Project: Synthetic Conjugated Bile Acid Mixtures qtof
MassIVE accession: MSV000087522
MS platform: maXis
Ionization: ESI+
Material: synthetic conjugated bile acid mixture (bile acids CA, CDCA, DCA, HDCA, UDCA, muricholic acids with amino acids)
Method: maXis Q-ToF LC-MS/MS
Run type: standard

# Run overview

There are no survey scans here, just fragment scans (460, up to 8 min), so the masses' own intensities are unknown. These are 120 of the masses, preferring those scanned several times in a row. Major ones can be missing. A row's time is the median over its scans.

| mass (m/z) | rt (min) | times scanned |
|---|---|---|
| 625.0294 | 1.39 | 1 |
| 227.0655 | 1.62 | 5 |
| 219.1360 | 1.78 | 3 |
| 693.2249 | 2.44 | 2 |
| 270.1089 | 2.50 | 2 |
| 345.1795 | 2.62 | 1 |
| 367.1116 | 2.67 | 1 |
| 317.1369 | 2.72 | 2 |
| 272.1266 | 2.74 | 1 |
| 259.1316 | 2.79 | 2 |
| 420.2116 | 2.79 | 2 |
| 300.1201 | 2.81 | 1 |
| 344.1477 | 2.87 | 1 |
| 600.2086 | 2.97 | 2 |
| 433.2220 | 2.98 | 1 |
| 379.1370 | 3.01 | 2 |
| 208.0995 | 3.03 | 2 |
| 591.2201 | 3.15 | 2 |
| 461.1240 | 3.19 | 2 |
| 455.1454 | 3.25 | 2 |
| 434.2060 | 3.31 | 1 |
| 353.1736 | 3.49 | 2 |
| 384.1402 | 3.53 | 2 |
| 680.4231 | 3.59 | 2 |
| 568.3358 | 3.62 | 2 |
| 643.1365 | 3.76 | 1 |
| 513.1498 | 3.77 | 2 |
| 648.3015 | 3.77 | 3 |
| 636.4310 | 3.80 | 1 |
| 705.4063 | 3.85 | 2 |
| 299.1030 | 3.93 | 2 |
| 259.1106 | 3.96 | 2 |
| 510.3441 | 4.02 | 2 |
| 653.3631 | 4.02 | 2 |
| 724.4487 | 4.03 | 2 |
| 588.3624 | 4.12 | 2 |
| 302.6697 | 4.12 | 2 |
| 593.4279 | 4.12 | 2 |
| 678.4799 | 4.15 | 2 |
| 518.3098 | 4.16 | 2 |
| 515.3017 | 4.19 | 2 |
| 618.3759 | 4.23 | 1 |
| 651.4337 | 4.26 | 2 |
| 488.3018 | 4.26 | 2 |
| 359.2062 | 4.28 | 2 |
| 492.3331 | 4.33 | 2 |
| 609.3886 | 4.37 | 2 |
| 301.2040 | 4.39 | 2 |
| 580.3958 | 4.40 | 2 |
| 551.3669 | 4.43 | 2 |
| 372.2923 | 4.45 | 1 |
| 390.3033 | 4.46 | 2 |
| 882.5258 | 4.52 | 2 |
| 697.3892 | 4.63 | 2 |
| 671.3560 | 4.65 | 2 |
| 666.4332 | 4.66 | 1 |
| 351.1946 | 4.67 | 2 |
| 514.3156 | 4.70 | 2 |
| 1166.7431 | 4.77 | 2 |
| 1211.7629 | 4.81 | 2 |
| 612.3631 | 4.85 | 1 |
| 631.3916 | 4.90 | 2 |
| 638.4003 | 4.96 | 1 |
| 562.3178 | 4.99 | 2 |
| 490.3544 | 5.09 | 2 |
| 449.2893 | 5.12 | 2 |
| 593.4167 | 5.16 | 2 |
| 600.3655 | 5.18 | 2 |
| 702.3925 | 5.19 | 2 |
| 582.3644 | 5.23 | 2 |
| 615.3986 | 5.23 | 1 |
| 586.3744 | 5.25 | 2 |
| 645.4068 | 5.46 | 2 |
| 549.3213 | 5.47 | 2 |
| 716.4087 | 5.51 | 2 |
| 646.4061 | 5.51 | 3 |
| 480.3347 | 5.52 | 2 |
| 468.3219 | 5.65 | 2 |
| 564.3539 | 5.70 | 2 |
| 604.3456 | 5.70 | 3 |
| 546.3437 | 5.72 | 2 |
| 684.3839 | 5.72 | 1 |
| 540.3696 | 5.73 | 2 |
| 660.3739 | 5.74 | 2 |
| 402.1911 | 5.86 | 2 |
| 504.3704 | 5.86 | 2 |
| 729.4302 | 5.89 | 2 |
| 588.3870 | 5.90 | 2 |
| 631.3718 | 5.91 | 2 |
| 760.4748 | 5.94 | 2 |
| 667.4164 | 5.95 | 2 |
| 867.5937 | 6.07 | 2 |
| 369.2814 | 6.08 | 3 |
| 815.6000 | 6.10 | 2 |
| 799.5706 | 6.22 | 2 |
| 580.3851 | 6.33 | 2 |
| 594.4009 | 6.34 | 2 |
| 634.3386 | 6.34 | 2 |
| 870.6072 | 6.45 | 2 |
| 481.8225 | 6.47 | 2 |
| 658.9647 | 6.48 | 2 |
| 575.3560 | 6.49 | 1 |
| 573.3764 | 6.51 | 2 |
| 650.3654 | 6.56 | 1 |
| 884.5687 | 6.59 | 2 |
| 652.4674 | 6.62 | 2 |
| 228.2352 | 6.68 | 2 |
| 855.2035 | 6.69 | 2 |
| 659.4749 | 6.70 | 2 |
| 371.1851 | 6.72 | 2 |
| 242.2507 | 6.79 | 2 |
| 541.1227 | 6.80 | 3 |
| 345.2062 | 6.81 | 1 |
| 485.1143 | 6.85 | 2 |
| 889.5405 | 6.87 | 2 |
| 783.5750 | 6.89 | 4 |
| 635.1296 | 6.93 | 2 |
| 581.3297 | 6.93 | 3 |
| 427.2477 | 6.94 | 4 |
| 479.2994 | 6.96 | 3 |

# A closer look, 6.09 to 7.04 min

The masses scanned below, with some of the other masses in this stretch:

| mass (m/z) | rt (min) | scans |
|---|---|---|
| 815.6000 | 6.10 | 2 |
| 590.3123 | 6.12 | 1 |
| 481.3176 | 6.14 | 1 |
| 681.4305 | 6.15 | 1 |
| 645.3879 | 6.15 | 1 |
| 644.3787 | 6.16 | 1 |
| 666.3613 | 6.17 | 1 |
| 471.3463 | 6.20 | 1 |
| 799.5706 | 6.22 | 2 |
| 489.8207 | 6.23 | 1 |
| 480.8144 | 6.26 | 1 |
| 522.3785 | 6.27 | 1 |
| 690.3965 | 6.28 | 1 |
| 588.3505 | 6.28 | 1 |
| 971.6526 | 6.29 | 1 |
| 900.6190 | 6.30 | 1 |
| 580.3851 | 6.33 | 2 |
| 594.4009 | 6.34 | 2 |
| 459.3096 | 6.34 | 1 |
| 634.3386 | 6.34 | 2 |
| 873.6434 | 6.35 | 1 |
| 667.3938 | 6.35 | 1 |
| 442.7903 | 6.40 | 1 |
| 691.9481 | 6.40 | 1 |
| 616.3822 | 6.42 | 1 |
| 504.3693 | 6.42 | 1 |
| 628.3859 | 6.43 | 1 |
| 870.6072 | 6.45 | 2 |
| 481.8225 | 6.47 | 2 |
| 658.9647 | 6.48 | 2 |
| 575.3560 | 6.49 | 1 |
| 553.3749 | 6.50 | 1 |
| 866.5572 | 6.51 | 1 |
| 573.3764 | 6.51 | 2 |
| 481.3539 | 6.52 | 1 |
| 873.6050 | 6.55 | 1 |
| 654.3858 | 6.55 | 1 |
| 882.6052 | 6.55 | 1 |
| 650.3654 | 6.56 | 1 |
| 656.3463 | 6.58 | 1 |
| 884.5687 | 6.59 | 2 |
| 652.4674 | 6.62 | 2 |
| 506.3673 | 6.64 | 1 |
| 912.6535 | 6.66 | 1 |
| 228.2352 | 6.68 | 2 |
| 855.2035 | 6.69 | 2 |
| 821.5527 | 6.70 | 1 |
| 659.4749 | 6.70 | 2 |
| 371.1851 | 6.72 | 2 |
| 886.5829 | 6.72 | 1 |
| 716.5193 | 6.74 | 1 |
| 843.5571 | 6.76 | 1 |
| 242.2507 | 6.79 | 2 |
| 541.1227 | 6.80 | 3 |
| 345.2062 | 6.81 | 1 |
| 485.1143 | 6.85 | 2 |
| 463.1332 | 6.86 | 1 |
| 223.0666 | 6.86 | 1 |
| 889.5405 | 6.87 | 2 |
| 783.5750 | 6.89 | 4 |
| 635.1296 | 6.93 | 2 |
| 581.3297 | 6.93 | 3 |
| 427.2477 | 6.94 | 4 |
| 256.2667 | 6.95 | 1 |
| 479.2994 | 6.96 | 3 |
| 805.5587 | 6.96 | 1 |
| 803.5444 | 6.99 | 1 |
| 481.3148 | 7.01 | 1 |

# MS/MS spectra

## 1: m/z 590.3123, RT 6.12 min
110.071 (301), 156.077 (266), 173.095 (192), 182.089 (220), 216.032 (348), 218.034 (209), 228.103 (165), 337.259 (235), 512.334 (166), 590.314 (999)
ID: Ion C30H49NNaO7S+, likely [M+Na]+ of C30H49NO7S; structure open. This scan alone may not settle the call. (p = 0.77)

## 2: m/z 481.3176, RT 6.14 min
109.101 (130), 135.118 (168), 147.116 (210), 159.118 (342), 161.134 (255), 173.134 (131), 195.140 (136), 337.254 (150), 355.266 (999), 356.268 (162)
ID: Ion formula probably C27H45O7+. This ion alone may not settle the call. (p = 0.57)

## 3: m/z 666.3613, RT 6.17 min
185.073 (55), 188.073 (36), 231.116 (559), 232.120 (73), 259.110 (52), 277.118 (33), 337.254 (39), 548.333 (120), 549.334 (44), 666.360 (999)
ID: Formula candidates: C31H57NO12P+, score 0.10.

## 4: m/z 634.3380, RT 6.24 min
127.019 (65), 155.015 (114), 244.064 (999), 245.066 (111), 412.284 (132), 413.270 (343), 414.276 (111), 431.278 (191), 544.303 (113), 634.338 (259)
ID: Formula candidates: C37H48NO8+, score 0.18.

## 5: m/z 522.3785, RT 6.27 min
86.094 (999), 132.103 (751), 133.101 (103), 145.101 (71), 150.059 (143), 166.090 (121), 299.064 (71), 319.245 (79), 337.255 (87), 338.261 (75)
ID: Assigned product ions: 133.101 C10H13+, 132.103 C6H14NO2+. Ion C30H52NO6+, likely [M+H]+ of C30H51NO6; structure open. Much of the strong signal is not assigned to this ion.

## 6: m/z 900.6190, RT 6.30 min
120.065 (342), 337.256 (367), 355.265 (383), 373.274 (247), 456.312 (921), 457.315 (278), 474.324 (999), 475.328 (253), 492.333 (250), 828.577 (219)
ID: Small ions: 120.065 C4H10NO3+.

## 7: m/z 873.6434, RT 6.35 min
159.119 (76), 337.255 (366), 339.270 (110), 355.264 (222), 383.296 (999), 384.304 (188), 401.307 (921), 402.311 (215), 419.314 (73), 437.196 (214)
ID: Assigned product ions: 401.307 C26H41O3+, 383.296 C26H39O2+. Ion formula C52H89O10+; adduct and structure open. (p = 0.99)

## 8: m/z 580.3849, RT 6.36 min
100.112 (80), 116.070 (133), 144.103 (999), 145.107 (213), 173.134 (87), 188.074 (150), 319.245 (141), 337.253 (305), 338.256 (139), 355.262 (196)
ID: Ion formula probably C32H54NO8+. (p = 0.80)

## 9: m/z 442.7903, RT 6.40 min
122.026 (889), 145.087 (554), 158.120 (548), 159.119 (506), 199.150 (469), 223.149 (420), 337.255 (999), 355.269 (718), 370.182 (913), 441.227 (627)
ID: No confident match or formula.

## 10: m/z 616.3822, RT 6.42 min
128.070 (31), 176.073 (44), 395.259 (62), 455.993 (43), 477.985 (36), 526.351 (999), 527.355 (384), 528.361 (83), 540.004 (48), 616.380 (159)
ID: Formula candidates: C33H55NNaO8+, score 0.10.

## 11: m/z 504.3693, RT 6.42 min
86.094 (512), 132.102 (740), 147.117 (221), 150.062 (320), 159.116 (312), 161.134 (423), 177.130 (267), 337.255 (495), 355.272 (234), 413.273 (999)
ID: Ion formula C30H50NO5+; adduct and structure open.

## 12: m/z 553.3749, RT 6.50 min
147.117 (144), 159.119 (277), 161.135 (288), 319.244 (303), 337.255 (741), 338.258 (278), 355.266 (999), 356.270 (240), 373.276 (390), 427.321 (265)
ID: Assigned ions: 373.276 C24H37O3+, 161.135 C12H17+, 159.119 C12H15+. Formula C31H52O8 ([M+H]+), rings plus double bonds: 6. No structure assigned.

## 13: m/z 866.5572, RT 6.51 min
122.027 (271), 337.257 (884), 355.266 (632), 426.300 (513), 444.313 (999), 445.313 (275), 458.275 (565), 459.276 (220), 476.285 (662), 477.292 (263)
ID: No annotation.

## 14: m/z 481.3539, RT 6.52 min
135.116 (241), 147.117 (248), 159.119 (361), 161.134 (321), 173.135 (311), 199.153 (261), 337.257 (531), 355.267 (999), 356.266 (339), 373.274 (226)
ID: Fragment formulas: 337.257 C17H37O6+, 173.135 C13H17+, 161.134 C12H17+, 147.117 C11H15+. Ion formula C28H49O6+; adduct and structure open. (p = 1.00) Likely class: Steroids and steroid derivatives.

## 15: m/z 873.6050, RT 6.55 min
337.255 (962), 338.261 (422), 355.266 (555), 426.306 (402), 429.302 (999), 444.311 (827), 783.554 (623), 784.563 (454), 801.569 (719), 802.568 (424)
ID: No annotation.

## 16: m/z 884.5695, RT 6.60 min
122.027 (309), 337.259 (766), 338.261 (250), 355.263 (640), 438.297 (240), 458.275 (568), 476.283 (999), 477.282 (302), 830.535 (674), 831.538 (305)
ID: Precursor loses 3 H2O to 830.535.

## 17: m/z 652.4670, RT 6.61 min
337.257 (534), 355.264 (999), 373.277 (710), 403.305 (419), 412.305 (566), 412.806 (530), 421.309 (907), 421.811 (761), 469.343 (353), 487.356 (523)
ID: Not annotated.

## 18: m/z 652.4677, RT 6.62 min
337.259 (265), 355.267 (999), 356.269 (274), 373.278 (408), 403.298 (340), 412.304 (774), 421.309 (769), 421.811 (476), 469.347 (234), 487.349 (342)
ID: Formula candidates: C37H67NO6P+, score 0.08.

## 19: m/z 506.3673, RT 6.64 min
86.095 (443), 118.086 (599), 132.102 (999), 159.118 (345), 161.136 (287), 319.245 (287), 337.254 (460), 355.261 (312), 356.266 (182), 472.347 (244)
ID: Small ions: 159.118 C12H15+, 118.086 C5H12NO2+, 86.095 C5H12N+. Often a marker: 86.095 (leucine or isoleucine immonium); isomers are possible.

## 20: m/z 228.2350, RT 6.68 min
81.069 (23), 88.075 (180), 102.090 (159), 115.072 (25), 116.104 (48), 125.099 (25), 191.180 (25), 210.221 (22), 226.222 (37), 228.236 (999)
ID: Formula candidates: C14H30NO+, score 0.34.

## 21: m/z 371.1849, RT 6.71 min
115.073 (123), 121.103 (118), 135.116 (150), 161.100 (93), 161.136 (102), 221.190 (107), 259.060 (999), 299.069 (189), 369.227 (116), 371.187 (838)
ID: Ion formula probably C22H27O5+. This scan alone may not settle the call. (p = 0.79)

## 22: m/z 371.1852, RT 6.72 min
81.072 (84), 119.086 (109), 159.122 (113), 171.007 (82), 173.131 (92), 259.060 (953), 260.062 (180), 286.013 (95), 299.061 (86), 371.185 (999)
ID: Ion formula probably C22H27O5+. This scan alone may not settle the call. (p = 0.80)

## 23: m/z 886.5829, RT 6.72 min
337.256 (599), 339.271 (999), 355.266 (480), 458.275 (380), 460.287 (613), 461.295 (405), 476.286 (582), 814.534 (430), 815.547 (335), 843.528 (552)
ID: Not annotated.

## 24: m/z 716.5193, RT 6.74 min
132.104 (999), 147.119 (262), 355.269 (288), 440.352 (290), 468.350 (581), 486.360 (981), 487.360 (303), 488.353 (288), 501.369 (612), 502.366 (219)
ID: Formula candidates: C39H75NO8P+, score 0.15.

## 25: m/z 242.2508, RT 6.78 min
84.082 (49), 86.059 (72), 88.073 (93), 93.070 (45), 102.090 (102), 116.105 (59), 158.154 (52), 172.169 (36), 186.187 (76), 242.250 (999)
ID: Precursor loses C4H8 to 186.187. Small ions: 84.082 C5H10N+. Often a marker: 84.082 (lysine or pipecolate immonium); isomers are possible.

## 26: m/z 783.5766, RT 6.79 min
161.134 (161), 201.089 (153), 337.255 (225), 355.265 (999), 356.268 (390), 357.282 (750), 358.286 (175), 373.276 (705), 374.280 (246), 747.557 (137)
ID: Precursor loses 2 H2O to 747.557. Ion C48H79O8+, likely [M+H]+ of C48H78O8; structure open. (p = 0.70).
Ranked candidates for C48H78O8 [M+H]+: CC(CCC(=O)O)C1CCC2C3C(O)CC4CC(OC(=O)CCC(C)C5CCC6C7C(O)CC8CC(O)CCC8(C)C7CC(O)C56C)CCC4(C)C3CCC12C: 33%; CC(CCC(=O)OC1CCC2(C)C(C1)CC(O)C1C2CC(O)C2(C)C(C(C)CCC(=O)O)CCC12)C1CCC2C3CCC4CC(O)CCC4(C)C3CC(O)C12C: 10%; CC(CCC(=O)OC1CCC2(C)C(C1)CC(O)C1C2CC(O)C2(C)C(C(C)CCC(=O)O)CCC12)C1CCC2C3C(O)CC4CC(O)CCC4(C)C3CCC12C: 9%; something else: 48%

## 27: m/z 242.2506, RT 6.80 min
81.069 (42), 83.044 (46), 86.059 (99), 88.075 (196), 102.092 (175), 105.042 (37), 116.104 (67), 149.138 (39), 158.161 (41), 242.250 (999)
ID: Formula candidates: C15H32NO+, score 0.15.

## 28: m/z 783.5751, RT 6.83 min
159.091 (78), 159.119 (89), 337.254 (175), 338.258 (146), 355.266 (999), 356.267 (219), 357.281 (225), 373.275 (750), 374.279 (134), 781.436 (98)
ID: Assigned ions: 373.275 C24H37O3+, 355.266 C24H35O2+. Ion C48H79O8+, likely [M+H]+ of C48H78O8; structure open. (p = 0.70).
Ranked candidates for C48H78O8 [M+H]+: CC(CCC(=O)O)C1CCC2C3C(O)CC4CC(OC(=O)CCC(C)C5CCC6C7C(O)CC8CC(O)CCC8(C)C7CC(O)C56C)CCC4(C)C3CCC12C: 33%; CC(CCC(=O)OC1CCC2(C)C(C1)CC(O)C1C2CC(O)C2(C)C(C(C)CCC(=O)O)CCC12)C1CCC2C3CCC4CC(O)CCC4(C)C3CC(O)C12C: 10%; CC(CCC(=O)OC1CCC2(C)C(C1)CC(O)C1C2CC(O)C2(C)C(C(C)CCC(=O)O)CCC12)C1CCC2C3C(O)CC4CC(O)CCC4(C)C3CCC12C: 9%; something else: 48%

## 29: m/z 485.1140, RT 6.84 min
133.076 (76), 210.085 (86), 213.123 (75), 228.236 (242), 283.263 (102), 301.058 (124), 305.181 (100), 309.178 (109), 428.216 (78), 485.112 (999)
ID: Ion formula C23H21F3N2NaO3S+; adduct and structure open. This ion alone may not settle the call.

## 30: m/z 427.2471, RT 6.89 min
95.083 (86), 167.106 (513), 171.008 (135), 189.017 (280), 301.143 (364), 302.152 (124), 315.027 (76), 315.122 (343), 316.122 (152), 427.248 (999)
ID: Ion formula probably C24H36NaO5+. This scan alone may not settle the call. (p = 0.78).
Ranked candidates for C24H36O5 [M+Na]+: 2-O-octanoyl 1-O-octyl benzene-1,2-dicarboxylate, CCCCCCCCOC(=O)c1ccccc1C(=O)OC(=O)CCCCCCC: 25%; something else: 75%

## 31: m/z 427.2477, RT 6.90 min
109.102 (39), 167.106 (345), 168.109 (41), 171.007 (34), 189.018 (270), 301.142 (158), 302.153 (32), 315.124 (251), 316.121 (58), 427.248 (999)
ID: Assigned product ions: 315.124 C16H20NaO5+, 167.106 C8H16NaO2+, 109.102 C8H13+. Ion C24H36NaO5+, likely [M+Na]+ of C24H36O5; structure open. (p = 0.93).
Ranked candidates for C24H36O5 [M+Na]+: CCCCC(CC)COC(=O)c1ccccc1C(=O)OCC(CC)CCC(C)=O (in silico): 8%; 2-O-octanoyl 1-O-octyl benzene-1,2-dicarboxylate, CCCCCCCCOC(=O)c1ccccc1C(=O)OC(=O)CCCCCCC: 5%; something else: 87%

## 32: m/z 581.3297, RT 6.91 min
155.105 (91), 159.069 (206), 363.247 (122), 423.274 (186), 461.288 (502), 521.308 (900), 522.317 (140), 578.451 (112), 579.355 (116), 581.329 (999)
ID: Precursor loses C2H4O2 to 521.308. Ion C29H50NaO10+, likely [M+Na]+ of C29H50O10; structure open. This scan alone may not settle the call. (p = 0.93)

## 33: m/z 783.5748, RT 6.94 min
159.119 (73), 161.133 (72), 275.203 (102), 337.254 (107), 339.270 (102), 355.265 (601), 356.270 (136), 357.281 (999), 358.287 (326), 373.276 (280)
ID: Peaks explained: 373.276 C24H37O3+, 357.281 C24H37O2+, 355.265 C24H35O2+, 337.254 C24H33O+. Tentatively CC(CCC(=O)O)C1CCC2C3C(O)CC4CC(OC(=O)CCC(C)C5CCC6C7C(O)CC8CC(O)CCC8(C)C7CC(O)C56C)CCC4(C)C3CCC12C or a related isomer (C48H78O8, [M+H]+). (p = 0.51).
Ranked candidates for C48H78O8 [M+H]+: CC(CCC(=O)O)C1CCC2C3C(O)CC4CC(OC(=O)CCC(C)C5CCC6C7C(O)CC8CC(O)CCC8(C)C7CC(O)C56C)CCC4(C)C3CCC12C: 38%; CC(CCC(=O)OC1CCC2(C)C(C1)CC(O)C1C2CC(O)C2(C)C(C(C)CCC(=O)O)CCC12)C1CCC2C3CCC4CC(O)CCC4(C)C3CC(O)C12C: 10%; CC(CCC(=O)OC1CCC2(C)C(C1)CC(O)C1C2CC(O)C2(C)C(C(C)CCC(=O)O)CCC12)C1CCC2C3C(O)CC4CC(O)CCC4(C)C3CCC12C: 7%; something else: 45%

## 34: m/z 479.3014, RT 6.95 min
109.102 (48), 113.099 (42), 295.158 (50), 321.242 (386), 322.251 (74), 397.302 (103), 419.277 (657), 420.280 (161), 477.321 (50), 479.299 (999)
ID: Ion C25H44NaO7+, likely [M+Na]+ of C25H44O7; structure open. This scan alone may not settle the call. (p = 0.92)

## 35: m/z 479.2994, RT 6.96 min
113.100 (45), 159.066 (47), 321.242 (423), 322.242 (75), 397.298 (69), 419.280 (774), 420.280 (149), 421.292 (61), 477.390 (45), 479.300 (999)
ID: Fragment formulas: 421.292 C23H42NaO5+, 159.066 C7H11O4+. Ion C25H44NaO7+, likely [M+Na]+ of C25H44O7; structure open. (p = 0.93)

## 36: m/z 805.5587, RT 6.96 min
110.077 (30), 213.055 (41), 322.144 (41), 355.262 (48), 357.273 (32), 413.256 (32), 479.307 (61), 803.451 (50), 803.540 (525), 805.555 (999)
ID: Appears at about the same time as scan 33, and together they fit one molecule, C48H78O8, as [M+H]+ there and [M+Na]+ here. The ion is then C48H78NaO8+.

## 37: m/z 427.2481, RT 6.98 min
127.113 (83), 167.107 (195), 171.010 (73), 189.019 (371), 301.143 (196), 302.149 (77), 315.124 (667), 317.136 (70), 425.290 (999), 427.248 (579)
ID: Ion formula probably C24H36NaO5+. This scan alone may not settle the call. (p = 0.90).
Ranked candidates for C24H36O5 [M+Na]+: 2-O-octanoyl 1-O-octyl benzene-1,2-dicarboxylate, CCCCCCCCOC(=O)c1ccccc1C(=O)OC(=O)CCCCCCC: 16%; something else: 84%

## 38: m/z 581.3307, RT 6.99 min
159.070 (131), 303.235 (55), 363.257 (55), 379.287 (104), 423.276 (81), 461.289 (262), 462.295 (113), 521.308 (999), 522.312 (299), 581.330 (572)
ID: Ion C29H50NaO10+, likely [M+Na]+ of C29H50O10; structure open. (p = 0.96)

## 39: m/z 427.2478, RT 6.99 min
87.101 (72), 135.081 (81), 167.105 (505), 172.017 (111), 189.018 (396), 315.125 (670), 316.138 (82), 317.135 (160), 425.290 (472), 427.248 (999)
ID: Ion formula probably C24H36NaO5+. This scan alone may not settle the call. (p = 0.90).
Ranked candidates for C24H36O5 [M+Na]+: 2-O-octanoyl 1-O-octyl benzene-1,2-dicarboxylate, CCCCCCCCOC(=O)c1ccccc1C(=O)OC(=O)CCCCCCC: 16%; something else: 84%

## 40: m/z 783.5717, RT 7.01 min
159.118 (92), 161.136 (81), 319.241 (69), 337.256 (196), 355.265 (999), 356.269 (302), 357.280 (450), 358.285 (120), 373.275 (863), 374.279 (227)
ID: Ion formula probably C48H79O8+. This scan alone may not settle the call. (p = 0.64).
Ranked candidates for C48H78O8 [M+H]+: CC(CCC(=O)O)C1CCC2C3C(O)CC4CC(OC(=O)CCC(C)C5CCC6C7C(O)CC8CC(O)CCC8(C)C7CC(O)C56C)CCC4(C)C3CCC12C: 22%; CC(CCC(=O)OC1CCC2(C)C(C1)CC(O)C1C2CC(O)C2(C)C(C(C)CCC(=O)O)CCC12)C1CCC2C3CCC4CC(O)CCC4(C)C3CC(O)C12C: 3%; something else: 75%

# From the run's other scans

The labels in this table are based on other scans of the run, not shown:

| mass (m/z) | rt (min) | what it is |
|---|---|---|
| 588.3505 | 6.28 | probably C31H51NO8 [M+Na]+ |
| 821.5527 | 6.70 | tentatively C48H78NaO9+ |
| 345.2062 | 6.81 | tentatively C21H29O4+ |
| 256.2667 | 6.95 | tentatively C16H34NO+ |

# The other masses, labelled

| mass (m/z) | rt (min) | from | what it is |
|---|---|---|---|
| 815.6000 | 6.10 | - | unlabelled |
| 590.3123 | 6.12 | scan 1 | probably C30H49NO7S [M+Na]+ |
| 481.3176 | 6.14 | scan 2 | tentatively C27H45O7+ |
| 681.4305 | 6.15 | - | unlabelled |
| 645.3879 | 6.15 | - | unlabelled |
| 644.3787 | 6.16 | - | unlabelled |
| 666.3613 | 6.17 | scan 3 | unlabelled |
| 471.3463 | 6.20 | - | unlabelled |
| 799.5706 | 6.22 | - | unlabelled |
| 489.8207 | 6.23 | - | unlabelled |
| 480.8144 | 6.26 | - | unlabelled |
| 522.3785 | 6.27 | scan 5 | probably C30H51NO6 [M+H]+ (the spectrum may be mixed) |
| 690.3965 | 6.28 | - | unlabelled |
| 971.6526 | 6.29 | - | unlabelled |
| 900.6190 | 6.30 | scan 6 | unlabelled |
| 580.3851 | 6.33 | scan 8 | tentatively C32H54NO8+ |
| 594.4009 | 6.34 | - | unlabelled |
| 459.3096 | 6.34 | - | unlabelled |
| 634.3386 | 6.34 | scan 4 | unlabelled |
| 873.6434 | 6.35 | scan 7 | C52H89O10+ |
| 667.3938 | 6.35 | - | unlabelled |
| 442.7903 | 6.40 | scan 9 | unlabelled |
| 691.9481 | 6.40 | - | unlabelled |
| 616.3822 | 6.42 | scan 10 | unlabelled |
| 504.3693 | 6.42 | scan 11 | probably C30H50NO5+ |
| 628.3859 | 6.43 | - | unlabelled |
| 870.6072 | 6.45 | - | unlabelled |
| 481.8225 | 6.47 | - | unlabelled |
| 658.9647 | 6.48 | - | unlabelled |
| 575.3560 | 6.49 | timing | probably [M+Na]+ of the molecule that gives 553.3749 (C31H52O8) |
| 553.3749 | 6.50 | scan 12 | probably C31H52O8 [M+H]+ |
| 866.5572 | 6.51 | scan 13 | unlabelled |
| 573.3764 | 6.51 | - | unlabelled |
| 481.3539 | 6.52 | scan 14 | C28H49O6+ |
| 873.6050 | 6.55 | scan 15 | unlabelled |
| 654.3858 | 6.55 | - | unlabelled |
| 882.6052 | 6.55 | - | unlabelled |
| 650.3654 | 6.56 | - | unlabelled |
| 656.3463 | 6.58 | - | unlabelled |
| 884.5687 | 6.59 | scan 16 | unlabelled |
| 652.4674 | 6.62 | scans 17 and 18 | unlabelled |
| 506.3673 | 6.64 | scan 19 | unlabelled |
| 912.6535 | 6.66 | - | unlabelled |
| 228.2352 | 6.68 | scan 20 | unlabelled |
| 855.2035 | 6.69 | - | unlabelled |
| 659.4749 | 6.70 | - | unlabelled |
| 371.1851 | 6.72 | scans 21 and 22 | tentatively C22H27O5+ |
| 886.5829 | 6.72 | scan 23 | unlabelled |
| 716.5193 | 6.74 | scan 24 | unlabelled |
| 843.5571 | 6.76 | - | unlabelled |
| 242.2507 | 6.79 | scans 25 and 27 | unlabelled |
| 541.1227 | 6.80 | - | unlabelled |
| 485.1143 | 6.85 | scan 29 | probably C23H21F3N2NaO3S+ |
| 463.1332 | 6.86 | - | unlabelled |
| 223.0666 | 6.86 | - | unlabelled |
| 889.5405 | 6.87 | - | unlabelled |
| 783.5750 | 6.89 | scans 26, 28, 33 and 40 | tentatively CC(CCC(=O)O)C1CCC2C3C(O)CC4CC(OC(=O)CCC(C)C5CCC6C7C(O)CC8CC(O)CCC8(C)C7CC(O)C56C)CCC4(C)C3CCC12C or an isomer, C48H78O8 [M+H]+ |
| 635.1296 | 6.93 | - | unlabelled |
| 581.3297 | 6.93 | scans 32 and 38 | probably C29H50O10 [M+Na]+ |
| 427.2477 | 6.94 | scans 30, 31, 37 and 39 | probably C24H36O5 [M+Na]+ |
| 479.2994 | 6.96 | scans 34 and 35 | probably C25H44O7 [M+Na]+ |
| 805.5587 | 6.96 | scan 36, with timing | probably [M+Na]+ of the molecule that gives 783.5750 (C48H78O8) |
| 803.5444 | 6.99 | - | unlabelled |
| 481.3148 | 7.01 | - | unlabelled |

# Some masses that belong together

- At 6.50 min, 2 masses probably come from one molecule, C31H52O8: 553.3749 [M+H]+ and 575.3560 [M+Na]+.
- At 6.89 min, 2 masses probably come from one molecule, tentatively CC(CCC(=O)O)C1CCC2C3C(O)CC4CC(OC(=O)CCC(C)C5CCC6C7C(O)CC8CC(O)CCC8(C)C7CC(O)C56C)CCC4(C)C3CCC12C or an isomer (C48H78O8): 783.5750 [M+H]+ and 805.5587 [M+Na]+.